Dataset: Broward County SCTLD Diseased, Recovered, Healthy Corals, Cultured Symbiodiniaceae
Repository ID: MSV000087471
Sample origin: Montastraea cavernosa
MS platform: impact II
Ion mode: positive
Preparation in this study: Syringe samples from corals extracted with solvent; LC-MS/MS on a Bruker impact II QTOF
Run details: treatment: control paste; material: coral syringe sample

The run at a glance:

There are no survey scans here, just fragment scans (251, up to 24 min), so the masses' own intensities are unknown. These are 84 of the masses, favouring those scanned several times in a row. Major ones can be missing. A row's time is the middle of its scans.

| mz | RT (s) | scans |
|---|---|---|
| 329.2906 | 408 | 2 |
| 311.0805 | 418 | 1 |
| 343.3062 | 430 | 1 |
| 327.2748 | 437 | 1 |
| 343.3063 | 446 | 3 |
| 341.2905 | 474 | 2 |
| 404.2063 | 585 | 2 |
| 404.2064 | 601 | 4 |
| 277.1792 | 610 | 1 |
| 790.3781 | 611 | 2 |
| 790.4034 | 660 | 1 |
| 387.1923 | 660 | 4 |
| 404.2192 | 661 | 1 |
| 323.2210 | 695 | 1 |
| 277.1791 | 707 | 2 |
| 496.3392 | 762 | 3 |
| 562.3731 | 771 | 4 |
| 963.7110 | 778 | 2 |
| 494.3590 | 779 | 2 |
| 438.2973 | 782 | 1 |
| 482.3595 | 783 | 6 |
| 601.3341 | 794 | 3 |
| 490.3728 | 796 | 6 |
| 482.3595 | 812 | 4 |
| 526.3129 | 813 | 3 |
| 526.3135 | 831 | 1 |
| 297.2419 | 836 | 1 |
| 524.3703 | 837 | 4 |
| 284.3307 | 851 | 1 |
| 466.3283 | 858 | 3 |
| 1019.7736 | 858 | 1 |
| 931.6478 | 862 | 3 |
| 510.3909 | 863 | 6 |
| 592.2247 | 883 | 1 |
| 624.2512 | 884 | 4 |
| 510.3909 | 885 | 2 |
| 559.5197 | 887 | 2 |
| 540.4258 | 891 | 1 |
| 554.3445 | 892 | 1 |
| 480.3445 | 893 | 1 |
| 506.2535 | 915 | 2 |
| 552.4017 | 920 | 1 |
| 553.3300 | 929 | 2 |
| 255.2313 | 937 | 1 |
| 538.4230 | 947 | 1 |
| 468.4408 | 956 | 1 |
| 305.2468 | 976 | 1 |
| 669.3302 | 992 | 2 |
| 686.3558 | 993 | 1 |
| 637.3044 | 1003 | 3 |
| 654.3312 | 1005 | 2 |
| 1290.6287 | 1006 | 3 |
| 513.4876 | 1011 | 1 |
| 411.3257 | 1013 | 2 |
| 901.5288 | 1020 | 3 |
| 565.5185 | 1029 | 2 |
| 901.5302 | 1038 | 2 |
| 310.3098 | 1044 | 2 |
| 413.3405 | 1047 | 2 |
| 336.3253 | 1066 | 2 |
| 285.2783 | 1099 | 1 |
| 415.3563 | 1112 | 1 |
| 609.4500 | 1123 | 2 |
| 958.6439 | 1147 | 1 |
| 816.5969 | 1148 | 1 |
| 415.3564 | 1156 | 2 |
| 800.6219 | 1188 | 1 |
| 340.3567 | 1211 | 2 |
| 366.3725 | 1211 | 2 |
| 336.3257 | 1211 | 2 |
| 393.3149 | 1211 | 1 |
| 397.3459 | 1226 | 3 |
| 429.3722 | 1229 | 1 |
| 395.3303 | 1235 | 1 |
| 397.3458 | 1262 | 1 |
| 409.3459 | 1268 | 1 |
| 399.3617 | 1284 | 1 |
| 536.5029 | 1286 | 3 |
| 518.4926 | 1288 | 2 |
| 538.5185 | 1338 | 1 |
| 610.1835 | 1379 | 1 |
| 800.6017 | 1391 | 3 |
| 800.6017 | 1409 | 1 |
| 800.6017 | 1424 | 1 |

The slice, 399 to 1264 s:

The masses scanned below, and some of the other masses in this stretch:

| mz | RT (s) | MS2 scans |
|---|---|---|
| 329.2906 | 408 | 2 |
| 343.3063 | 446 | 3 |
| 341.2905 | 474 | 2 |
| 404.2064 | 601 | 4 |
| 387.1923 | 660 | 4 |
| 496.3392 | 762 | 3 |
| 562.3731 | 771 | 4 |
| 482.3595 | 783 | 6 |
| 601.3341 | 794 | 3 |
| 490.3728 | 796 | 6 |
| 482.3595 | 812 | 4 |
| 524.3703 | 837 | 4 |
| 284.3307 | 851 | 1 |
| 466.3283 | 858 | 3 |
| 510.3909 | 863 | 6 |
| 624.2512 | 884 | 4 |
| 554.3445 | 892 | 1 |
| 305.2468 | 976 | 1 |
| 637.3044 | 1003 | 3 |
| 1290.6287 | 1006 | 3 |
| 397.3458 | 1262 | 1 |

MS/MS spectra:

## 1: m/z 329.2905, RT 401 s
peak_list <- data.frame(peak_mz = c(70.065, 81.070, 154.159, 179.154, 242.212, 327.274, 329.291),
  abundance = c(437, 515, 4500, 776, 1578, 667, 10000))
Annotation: By mass alone: 154.159 C10H20N+, 81.070 C6H9+, 70.065 C4H8N+. Ranked ion formulas (unconfirmed): C17H37N4O2+, score 0.48.

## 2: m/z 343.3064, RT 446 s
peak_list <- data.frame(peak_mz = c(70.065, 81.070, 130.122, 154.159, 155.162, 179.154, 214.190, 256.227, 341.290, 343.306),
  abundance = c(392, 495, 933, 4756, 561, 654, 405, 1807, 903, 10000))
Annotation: By mass alone: 154.159 C10H20N+, 81.070 C6H9+, 70.065 C4H8N+. Ranked ion formulas (unconfirmed): C18H39N4O2+, score 0.43.

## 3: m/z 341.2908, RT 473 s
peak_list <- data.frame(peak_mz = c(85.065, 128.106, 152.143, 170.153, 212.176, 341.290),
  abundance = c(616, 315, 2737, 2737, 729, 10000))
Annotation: Ranked ion formulas (unconfirmed): C18H37N4O2+, score 0.54. If right, neutral C18H36N4O2, [M+H]+. Under C18H37N4O2+: assigned ions: 212.176 C11H22N3O+, 170.153 C10H20NO+, 152.143 C10H18N+, 128.106 C7H14NO+, 85.065 C5H9O+.

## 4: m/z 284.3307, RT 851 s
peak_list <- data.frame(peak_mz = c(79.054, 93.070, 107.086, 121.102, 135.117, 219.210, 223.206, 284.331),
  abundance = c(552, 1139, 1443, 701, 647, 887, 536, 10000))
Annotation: Ion formula probably C19H42N+.

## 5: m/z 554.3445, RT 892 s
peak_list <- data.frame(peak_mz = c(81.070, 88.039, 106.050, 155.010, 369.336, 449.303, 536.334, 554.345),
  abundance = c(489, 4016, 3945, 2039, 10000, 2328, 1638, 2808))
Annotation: Likely the lipid LPS 20:0 (C26H52NO9P, [M+H]+). (p = 0.90).
Annotated peaks: 81.070 C6H9+ | 88.039 C3H6NO2+ | 106.050 C3H8NO3+ | 155.010 C3H8O5P+ | 369.336 C23H45O3+ | 449.303 C23H46O6P+ | 536.334 C26H51NO8P+ | 554.345 C26H53NO9P+ precursor

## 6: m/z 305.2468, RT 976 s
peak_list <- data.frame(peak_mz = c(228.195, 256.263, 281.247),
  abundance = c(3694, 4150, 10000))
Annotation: Ion formula probably C20H33O2+.

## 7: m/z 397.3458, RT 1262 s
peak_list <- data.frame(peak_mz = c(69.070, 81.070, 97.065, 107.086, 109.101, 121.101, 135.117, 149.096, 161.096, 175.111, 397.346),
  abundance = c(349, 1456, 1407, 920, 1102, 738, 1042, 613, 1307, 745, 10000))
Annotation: Ion C28H45O+, likely [M+H]+ of C28H44O; structure open. (p = 0.78). Likely class: Steroids and steroid derivatives.
Chance of each structure for C28H44O [M+H]+: 8% CC1=CC2=CC(=O)CCC2(C)C2CCC3(C)C(C(C)CCCC(C)C)CCC3C12 | 6% CC(C)C(C)CCC(C)C1CCC2C3C=CC4=CC(=O)CCC4(C)C3CCC12C (in silico) | 5% CCC(C)CCCC(C)C1CCC2C3C=CC4=CC(=O)CCC4(C)C3CCC12C | 81% not listed
Annotated peaks: 69.070 C5H9+ | 81.070 C6H9+ | 97.065 C6H9O+ | 107.086 C8H11+ | 109.101 C8H13+ | 121.101 C9H13+ | 135.117 C10H15+ | 149.096 C10H13O+ | 161.096 C11H13O+ | 175.111 C12H15O+ | 397.346 C28H45O+ precursor

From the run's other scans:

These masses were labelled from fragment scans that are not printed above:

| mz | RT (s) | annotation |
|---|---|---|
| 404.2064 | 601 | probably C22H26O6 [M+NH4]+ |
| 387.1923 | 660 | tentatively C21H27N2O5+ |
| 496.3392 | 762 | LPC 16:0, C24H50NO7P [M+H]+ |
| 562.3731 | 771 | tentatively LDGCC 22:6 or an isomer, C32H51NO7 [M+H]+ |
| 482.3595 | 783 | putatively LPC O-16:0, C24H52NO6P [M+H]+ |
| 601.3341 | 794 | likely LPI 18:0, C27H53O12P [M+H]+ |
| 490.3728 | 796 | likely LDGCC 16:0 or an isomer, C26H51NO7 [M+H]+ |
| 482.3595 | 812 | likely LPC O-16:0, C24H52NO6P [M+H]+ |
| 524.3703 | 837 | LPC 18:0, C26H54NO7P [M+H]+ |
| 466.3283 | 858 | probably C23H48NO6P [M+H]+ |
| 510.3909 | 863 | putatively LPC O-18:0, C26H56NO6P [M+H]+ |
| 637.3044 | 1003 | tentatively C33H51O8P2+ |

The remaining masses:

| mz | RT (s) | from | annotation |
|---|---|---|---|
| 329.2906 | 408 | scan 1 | unlabelled |
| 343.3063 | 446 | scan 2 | unlabelled |
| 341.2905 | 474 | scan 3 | unlabelled |
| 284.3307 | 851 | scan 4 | tentatively C19H42N+ |
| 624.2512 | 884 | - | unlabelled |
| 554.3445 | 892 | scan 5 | likely LPS 20:0, C26H52NO9P [M+H]+ |
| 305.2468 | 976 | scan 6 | tentatively C20H33O2+ |
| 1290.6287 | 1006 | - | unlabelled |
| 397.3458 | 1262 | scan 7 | probably C28H44O [M+H]+ |